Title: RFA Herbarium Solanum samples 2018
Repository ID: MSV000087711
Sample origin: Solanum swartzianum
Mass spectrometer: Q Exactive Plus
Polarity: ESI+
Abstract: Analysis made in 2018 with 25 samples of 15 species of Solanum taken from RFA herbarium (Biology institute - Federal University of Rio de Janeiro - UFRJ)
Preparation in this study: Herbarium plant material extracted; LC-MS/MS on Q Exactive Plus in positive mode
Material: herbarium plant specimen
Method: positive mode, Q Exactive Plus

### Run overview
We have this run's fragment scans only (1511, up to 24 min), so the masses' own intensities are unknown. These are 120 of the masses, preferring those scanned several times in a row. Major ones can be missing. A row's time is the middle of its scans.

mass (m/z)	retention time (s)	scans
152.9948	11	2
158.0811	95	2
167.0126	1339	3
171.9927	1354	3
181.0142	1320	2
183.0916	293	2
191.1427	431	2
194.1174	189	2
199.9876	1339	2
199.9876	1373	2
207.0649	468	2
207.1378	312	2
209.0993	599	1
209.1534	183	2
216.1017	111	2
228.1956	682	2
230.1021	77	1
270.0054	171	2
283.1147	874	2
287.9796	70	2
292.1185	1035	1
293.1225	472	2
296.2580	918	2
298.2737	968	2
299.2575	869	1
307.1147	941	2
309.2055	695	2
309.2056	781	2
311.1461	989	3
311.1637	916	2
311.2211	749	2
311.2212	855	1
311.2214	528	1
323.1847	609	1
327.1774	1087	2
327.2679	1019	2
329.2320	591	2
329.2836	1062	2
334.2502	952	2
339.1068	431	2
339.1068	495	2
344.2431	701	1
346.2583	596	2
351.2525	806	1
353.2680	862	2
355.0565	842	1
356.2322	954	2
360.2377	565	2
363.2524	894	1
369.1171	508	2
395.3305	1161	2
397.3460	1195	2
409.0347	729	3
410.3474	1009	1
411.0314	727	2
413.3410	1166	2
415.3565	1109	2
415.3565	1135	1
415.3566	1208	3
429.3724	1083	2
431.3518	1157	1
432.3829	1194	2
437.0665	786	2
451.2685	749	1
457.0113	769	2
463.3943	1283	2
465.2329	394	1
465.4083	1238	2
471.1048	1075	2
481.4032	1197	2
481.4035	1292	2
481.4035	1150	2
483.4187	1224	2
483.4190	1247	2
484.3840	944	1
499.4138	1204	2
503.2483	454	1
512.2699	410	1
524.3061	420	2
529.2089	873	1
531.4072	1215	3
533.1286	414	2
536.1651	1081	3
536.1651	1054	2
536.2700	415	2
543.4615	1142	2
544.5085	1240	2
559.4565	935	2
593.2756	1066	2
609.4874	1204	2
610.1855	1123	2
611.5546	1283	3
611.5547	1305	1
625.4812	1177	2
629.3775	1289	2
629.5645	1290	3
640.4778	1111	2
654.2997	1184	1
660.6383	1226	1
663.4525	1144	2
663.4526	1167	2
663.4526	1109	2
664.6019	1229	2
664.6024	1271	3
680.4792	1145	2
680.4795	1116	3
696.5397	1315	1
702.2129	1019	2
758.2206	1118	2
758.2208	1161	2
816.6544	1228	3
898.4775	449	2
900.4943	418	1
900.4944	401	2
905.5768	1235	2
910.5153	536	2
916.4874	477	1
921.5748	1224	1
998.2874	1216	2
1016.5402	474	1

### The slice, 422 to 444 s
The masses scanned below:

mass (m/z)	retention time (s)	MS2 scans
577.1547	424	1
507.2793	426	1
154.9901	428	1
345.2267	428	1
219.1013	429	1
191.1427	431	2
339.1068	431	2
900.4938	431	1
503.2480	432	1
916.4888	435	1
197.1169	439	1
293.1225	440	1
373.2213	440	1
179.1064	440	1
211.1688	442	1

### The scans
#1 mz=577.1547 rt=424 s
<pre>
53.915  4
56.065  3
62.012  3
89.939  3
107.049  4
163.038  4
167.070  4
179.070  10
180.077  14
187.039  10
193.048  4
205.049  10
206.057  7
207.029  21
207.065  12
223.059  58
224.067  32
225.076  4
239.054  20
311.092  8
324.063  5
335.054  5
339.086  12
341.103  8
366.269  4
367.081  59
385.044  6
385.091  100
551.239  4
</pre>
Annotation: C27H29O14+; most likely C27H28O14 as [M+H]+. No structure assigned.
Peak formulas, by exact mass:
  107.049 = C7H7O+
  167.070 = C9H11O3+
  179.070 = C10H11O3+
  180.077 = C10H12O3+•
  187.039 = C11H7O3+
  205.049 = C11H9O4+
  207.029 = C10H7O5+
  207.065 = C11H11O4+
  223.059 = C11H11O5+
  224.067 = C11H12O5+•
  311.092 = C18H15O5+
  335.054 = C19H11O6+
  339.086 = C19H15O6+
  367.081 = C20H15O7+
  385.091 = C20H17O8+

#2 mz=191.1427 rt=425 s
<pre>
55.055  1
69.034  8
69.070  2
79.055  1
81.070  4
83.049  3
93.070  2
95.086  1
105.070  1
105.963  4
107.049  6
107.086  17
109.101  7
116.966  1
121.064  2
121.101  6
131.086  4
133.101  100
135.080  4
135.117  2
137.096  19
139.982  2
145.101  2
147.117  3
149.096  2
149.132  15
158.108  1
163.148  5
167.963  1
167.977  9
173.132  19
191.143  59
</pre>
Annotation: Composition C13H19O+; not identified further.
Peak formulas, by exact mass:
  69.034 = C4H5O+
  107.049 = C7H7O+ (loss of C6H12)
  107.086 = C8H11+ (loss of C5H8O)
  109.101 = C8H13+ (loss of C5H6O)
  121.101 = C9H13+ (loss of C4H6O)
  133.101 = C10H13+ (loss of C3H6O)
  135.080 = C9H11O+ (loss of C4H8)
  137.096 = C9H13O+ (loss of C4H6)
  149.132 = C11H17+ (loss of C2H2O)
  163.148 = C12H19+ (loss of CO)
  173.132 = C13H17+ (loss of H2O)
  191.143 = C13H19O+ precursor
Structure candidates, most likely first:
  CC1=CC(=O)CC(C)(C)C1C=CC(C)O as [M+H-H2O]+ 0.09
  4-(2,6,6-Trimethylcyclohexa-1,3-dienyl)but-3-en-2-one, CC(=O)C=CC1=C(C)C=CCC1(C)C as [M+H]+ 0.05
  CC(=O)C=CC1C(C)=CCC(O)C1(C)C as [M+H-H2O]+ 0.04
  Megastigmatrienone, C=CC=CC1C(C)=CC(=O)CC1(C)C as [M+H]+ 0.03
  something else 0.79

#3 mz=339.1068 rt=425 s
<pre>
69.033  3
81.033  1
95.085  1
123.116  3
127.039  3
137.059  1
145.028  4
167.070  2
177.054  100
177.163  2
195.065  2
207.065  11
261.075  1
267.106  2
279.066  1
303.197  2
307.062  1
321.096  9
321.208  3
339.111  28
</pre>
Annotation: Composition C16H19O8+; not identified further.
Peak formulas, by exact mass:
  145.028 = C9H5O2+
  177.054 = C10H9O3+
  207.065 = C11H11O4+
  321.096 = C16H17O7+ (loss of H2O)
  339.111 = C16H19O8+ precursor

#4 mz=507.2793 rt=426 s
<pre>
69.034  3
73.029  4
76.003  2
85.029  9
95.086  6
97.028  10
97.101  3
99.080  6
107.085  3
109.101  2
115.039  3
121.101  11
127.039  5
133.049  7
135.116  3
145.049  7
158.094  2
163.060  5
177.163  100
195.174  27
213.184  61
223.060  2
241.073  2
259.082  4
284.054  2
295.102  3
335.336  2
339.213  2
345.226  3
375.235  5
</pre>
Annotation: C24H43O11+; most likely C24H42O11 as [M+H]+. No structure assigned. Class: Prenol lipids.
Peak formulas, by exact mass:
  85.029 = C4H5O2+
  95.086 = C7H11+
  97.028 = C5H5O2+
  99.080 = C6H11O+
  121.101 = C9H13+
  127.039 = C6H7O3+
  133.049 = C5H9O4+
  145.049 = C6H9O4+
  163.060 = C6H11O5+
  177.163 = C13H21+
  195.174 = C13H23O+
  213.184 = C13H25O2+

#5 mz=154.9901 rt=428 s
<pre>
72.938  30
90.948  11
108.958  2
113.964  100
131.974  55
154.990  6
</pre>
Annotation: Likely inorganic or metal-containing ion.

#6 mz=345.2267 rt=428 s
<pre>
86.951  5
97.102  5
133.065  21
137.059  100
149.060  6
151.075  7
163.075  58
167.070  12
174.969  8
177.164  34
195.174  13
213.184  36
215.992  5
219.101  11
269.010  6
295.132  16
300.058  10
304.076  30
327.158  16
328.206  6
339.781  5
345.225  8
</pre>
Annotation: Best ion formula, uncertain: C18H33O6+.
Peak formulas, by exact mass:
  97.102 = C7H13+
  133.065 = C9H9O+
  137.059 = C8H9O2+
  149.060 = C9H9O2+
  151.075 = C9H11O2+
  163.075 = C10H11O2+
  167.070 = C9H11O3+
  177.164 = C13H21+
  195.174 = C13H23O+
  213.184 = C13H25O2+
  345.225 = C18H33O6+ precursor

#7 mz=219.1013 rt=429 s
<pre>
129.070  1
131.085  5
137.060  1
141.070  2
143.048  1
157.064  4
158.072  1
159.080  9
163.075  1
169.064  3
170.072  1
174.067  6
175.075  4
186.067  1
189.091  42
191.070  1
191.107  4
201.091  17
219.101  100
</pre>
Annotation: Composition C13H15O3+; not identified further.
Peak formulas, by exact mass:
  131.085 = C10H11+ (loss of C3H4O3)
  141.070 = C11H9+ (loss of C2H6O3)
  157.064 = C11H9O+ (loss of C2H6O2)
  159.080 = C11H11O+ (loss of C2H4O2)
  169.064 = C12H9O+
  174.067 = C11H10O2+•
  175.075 = C11H11O2+ (loss of C2H4O)
  189.091 = C12H13O2+ (loss of CH2O)
  191.107 = C12H15O2+ (loss of CO)
  201.091 = C13H13O2+ (loss of H2O)
  219.101 = C13H15O3+ precursor

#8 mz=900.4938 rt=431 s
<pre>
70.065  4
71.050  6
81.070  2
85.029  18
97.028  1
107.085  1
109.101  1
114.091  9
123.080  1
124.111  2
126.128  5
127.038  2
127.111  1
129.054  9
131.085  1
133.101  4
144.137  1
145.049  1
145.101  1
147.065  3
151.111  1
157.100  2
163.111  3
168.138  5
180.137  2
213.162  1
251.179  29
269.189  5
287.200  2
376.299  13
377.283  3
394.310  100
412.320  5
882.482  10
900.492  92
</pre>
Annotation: C45H74NO17+; most likely C45H73NO17 as [M+H]+. No structure assigned. Class: Steroids and steroid derivatives.
Peak formulas, by exact mass:
  70.065 = C4H8N+
  71.050 = C4H7O+
  85.029 = C4H5O2+
  114.091 = C6H12NO+
  126.128 = C8H16N+
  129.054 = C6H9O3+
  133.101 = C10H13+
  168.138 = C10H18NO+
  251.179 = C19H23+
  269.189 = C19H25O+
  376.299 = C27H38N+
  394.310 = C27H40NO+
  412.320 = C27H42NO2+
  882.482 = C45H72NO16+ (loss of H2O)
  900.492 = C45H74NO17+ precursor

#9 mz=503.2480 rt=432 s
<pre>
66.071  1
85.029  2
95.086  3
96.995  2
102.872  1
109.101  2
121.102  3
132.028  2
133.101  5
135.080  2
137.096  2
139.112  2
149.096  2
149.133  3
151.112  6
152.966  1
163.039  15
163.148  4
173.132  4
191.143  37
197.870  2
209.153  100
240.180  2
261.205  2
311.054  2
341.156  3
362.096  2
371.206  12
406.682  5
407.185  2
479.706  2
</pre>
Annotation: C24H39O11+; most likely C24H38O11 as [M+H]+. No structure assigned. Class: Fatty Acyls.
Peak formulas, by exact mass:
  133.101 = C10H13+
  151.112 = C10H15O+
  163.039 = C9H7O3+
  163.148 = C12H19+
  191.143 = C13H19O+
  209.153 = C13H21O2+
  371.206 = C19H31O7+
Structure candidates for C24H38O11 [M+H]+, most likely first:
  CC1=C(C=CC(C)OC2OC(COC3OCC(O)C(O)C3O)C(O)C(O)C2O)C(C)(C)CC(=O)C1 0.20
  CC1=C(C=CC(C)OC2OC(CO)C(O)C(O)C2OC2OCC(O)(CO)C2O)C(C)(C)CC(=O)C1 0.06
  CC1=CC(=O)CC(C)(C)C1C=CC(C)OC1OC(COC2OC(CO)C(O)C2O)C(O)C(O)C1O 0.03
  something else 0.71

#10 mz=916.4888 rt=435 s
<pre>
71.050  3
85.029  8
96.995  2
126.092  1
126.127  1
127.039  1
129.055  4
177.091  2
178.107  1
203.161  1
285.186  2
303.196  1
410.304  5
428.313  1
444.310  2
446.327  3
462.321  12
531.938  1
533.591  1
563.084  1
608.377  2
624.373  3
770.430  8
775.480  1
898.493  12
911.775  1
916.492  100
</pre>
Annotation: Best ion formula, uncertain: C45H74NO18+. Class: Steroids and steroid derivatives.
Peak formulas, by exact mass:
  71.050 = C4H7O+
  85.029 = C4H5O2+
  126.092 = C7H12NO+
  126.127 = C8H16N+
  127.039 = C6H7O3+
  129.055 = C6H9O3+
  177.091 = C11H13O2+
  178.107 = C7H16NO4+
  303.196 = C19H27O3+
  410.304 = C27H40NO2+
  444.310 = C27H42NO4+
  446.327 = C27H44NO4+
  462.321 = C27H44NO5+
  624.373 = C33H54NO10+
  770.430 = C39H64NO14+
  916.492 = C45H74NO18+ precursor
Structure candidates for C45H70O18 [M+NH4]+, most likely first:
  CC1CCC2(OC1)OC1CC3C4CC=C5CC(OC6OC(C(=O)O)C(O)C(O)C6OC6OC(CO)C(O)C(O)C6OC6OC(C)C(O)C(O)C6O)CCC5(C)C4CCC3(C)C1C2C 0.14
  something else 0.86

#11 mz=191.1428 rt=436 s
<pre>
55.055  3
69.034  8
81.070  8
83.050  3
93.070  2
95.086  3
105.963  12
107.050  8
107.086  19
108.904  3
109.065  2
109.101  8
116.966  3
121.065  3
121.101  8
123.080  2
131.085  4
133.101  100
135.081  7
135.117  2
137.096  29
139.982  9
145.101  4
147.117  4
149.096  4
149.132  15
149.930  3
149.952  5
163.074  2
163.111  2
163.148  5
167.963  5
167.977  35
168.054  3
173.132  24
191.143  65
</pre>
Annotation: Composition C13H19O+; not identified further.
Peak formulas, by exact mass:
  69.034 = C4H5O+
  81.070 = C6H9+
  107.050 = C7H7O+ (loss of C6H12)
  107.086 = C8H11+ (loss of C5H8O)
  109.101 = C8H13+ (loss of C5H6O)
  121.101 = C9H13+ (loss of C4H6O)
  131.085 = C10H11+ (loss of C3H8O)
  133.101 = C10H13+ (loss of C3H6O)
  135.081 = C9H11O+ (loss of C4H8)
  137.096 = C9H13O+ (loss of C4H6)
  145.101 = C11H13+ (loss of C2H6O)
  149.096 = C10H13O+ (loss of C3H6)
  149.132 = C11H17+ (loss of C2H2O)
  163.148 = C12H19+ (loss of CO)
  173.132 = C13H17+ (loss of H2O)
  191.143 = C13H19O+ precursor
Structure candidates, most likely first:
  CC1=CC(=O)CC(C)(C)C1C=CC(C)O as [M+H-H2O]+ 0.08
  4-(2,6,6-Trimethylcyclohexa-1,3-dienyl)but-3-en-2-one, CC(=O)C=CC1=C(C)C=CCC1(C)C as [M+H]+ 0.05
  CC(=O)C=CC1C(C)=CCC(O)C1(C)C as [M+H-H2O]+ 0.04
  Megastigmatrienone, C=CC=CC1C(C)=CC(=O)CC1(C)C as [M+H]+ 0.03
  something else 0.80

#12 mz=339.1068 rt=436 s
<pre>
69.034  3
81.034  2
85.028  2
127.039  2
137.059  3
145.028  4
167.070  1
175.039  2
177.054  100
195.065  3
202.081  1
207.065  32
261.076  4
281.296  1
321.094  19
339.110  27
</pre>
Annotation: Composition C16H19O8+; not identified further.
Peak formulas, by exact mass:
  145.028 = C9H5O2+
  177.054 = C10H9O3+
  207.065 = C11H11O4+
  339.110 = C16H19O8+ precursor

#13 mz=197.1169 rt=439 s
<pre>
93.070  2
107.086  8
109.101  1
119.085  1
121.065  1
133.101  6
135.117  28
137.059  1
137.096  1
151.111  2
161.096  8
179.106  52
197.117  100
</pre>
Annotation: [M+H]+ of Loliolide (C11H16O3); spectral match. CC1(C)CC(O)CC2(C)OC(=O)C=C12.
Peak formulas, by exact mass:
  93.070 = C7H9+
  107.086 = C8H11+ (loss of C3H6O3)
  109.101 = C8H13+ (loss of C3H4O3)
  119.085 = C9H11+ (loss of C2H6O3)
  121.065 = C8H9O+ (loss of C3H8O2)
  133.101 = C10H13+ (loss of CH2O2 + H2O)
  135.117 = C10H15+ (loss of CH2O3)
  137.059 = C8H9O2+ (loss of C3H8O)
  137.096 = C9H13O+ (loss of C2H4O2)
  151.111 = C10H15O+ (loss of CH2O2)
  161.096 = C11H13O+ (loss of 2 H2O)
  179.106 = C11H15O2+ (loss of H2O)
  197.117 = C11H17O3+ precursor

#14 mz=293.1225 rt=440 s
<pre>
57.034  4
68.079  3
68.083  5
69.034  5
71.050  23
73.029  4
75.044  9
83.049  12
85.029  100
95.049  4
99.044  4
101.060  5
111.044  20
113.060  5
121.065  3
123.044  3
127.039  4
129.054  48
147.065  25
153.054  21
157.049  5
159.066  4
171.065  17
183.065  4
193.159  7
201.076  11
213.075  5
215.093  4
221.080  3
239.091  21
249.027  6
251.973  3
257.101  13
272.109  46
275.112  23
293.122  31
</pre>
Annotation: Composition C12H21O8+; not identified further.
Peak formulas, by exact mass:
  69.034 = C4H5O+
  71.050 = C4H7O+
  73.029 = C3H5O2+
  75.044 = C3H7O2+
  83.049 = C5H7O+
  85.029 = C4H5O2+
  95.049 = C6H7O+
  101.060 = C5H9O2+
  111.044 = C6H7O2+
  113.060 = C6H9O2+
  129.054 = C6H9O3+
  147.065 = C6H11O4+
  153.054 = C8H9O3+
  157.049 = C7H9O4+
  171.065 = C8H11O4+
  201.076 = C9H13O5+ (loss of C3H8O3)
  213.075 = C10H13O5+
  239.091 = C12H15O5+ (loss of 3 H2O)
  257.101 = C12H17O6+ (loss of 2 H2O)
  275.112 = C12H19O7+ (loss of H2O)
  293.122 = C12H21O8+ precursor

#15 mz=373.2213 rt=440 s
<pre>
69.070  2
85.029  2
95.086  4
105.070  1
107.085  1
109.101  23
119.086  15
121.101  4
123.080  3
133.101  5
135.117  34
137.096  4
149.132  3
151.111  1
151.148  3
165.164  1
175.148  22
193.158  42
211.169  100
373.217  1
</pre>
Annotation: Composition C19H33O7+; not identified further. Class: Fatty Acyls.
Peak formulas, by exact mass:
  95.086 = C7H11+
  109.101 = C8H13+
  119.086 = C9H11+
  133.101 = C10H13+
  135.117 = C10H15+
  175.148 = C13H19+
  193.158 = C13H21O+
  211.169 = C13H23O2+
  373.217 = C19H33O7+ precursor

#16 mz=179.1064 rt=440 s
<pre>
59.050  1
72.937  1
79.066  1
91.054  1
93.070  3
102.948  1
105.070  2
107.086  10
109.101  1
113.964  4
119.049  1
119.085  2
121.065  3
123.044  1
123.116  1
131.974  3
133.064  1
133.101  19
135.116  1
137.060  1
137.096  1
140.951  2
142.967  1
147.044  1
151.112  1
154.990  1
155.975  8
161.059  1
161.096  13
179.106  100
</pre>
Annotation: Comes out with scan 13, and together they fit one molecule, C11H16O3, as [M+H]+ there and [M+H-H2O]+ here. So this ion is probably C11H15O2+.
Peak formulas, by exact mass:
  93.070 = C7H9+ (loss of C4H6O2)
  105.070 = C8H9+ (loss of C3H6O2)
  107.086 = C8H11+ (loss of C3H4O2)
  109.101 = C8H13+ (loss of C3H2O2)
  119.085 = C9H11+ (loss of C2H4O2)
  121.065 = C8H9O+ (loss of C3H6O)
  133.101 = C10H13+ (loss of CH2O2)
  135.116 = C10H15+ (loss of CO2)
  137.060 = C8H9O2+ (loss of C3H6)
  137.096 = C9H13O+ (loss of C2H2O)
  151.112 = C10H15O+ (loss of CO)
  161.096 = C11H13O+ (loss of H2O)
  179.106 = C11H15O2+ precursor

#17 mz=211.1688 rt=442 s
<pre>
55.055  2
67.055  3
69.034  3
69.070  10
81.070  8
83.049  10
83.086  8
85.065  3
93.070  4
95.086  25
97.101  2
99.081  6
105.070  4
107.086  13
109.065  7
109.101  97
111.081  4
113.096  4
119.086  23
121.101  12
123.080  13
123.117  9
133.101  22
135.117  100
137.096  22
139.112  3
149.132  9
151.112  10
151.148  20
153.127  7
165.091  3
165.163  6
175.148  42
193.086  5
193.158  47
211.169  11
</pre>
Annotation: Composition C13H23O2+; not identified further. Possibly formed in the source.
Peak formulas, by exact mass:
  69.070 = C5H9+
  81.070 = C6H9+
  83.049 = C5H7O+
  83.086 = C6H11+
  93.070 = C7H9+
  95.086 = C7H11+
  99.081 = C6H11O+
  107.086 = C8H11+
  109.065 = C7H9O+
  109.101 = C8H13+
  121.101 = C9H13+ (loss of C4H10O2)
  123.080 = C8H11O+ (loss of C5H12O)
  123.117 = C9H15+ (loss of C4H8O2)
  133.101 = C10H13+
  135.117 = C10H15+ (loss of C3H8O2)
  137.096 = C9H13O+ (loss of C4H10O)
  149.132 = C11H17+ (loss of C2H6O2)
  151.112 = C10H15O+ (loss of C3H8O)
  151.148 = C11H19+ (loss of C2H4O2)
  153.127 = C10H17O+ (loss of C3H6O)
  165.163 = C12H21+ (loss of CH2O2)
  175.148 = C13H19+ (loss of 2 H2O)
  193.158 = C13H21O+ (loss of H2O)
  211.169 = C13H23O2+ precursor

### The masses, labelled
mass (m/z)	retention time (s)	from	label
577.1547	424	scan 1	probably C27H28O14 [M+H]+
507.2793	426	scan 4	probably C24H42O11 [M+H]+
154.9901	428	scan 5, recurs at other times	probably an inorganic or metal-containing ion (perhaps background, or a peak's tail)
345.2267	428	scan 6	tentatively C18H33O6+
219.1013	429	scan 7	C13H15O3+
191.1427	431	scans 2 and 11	C13H19O+
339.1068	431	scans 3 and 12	C16H19O8+
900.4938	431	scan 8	probably C45H73NO17 [M+H]+
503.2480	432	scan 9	probably C24H38O11 [M+H]+
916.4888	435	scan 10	tentatively C45H74NO18+
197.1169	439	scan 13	putatively Loliolide, C11H16O3 [M+H]+
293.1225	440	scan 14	C12H21O8+
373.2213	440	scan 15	C19H33O7+
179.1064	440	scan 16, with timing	probably [M+H-H2O]+ of the molecule that gives 197.1169 (putatively Loliolide)
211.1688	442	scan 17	C13H23O2+

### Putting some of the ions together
- At 439 s, 2 masses probably come from one molecule, putatively Loliolide (C11H16O3): 197.1169 [M+H]+ and 179.1064 [M+H-H2O]+.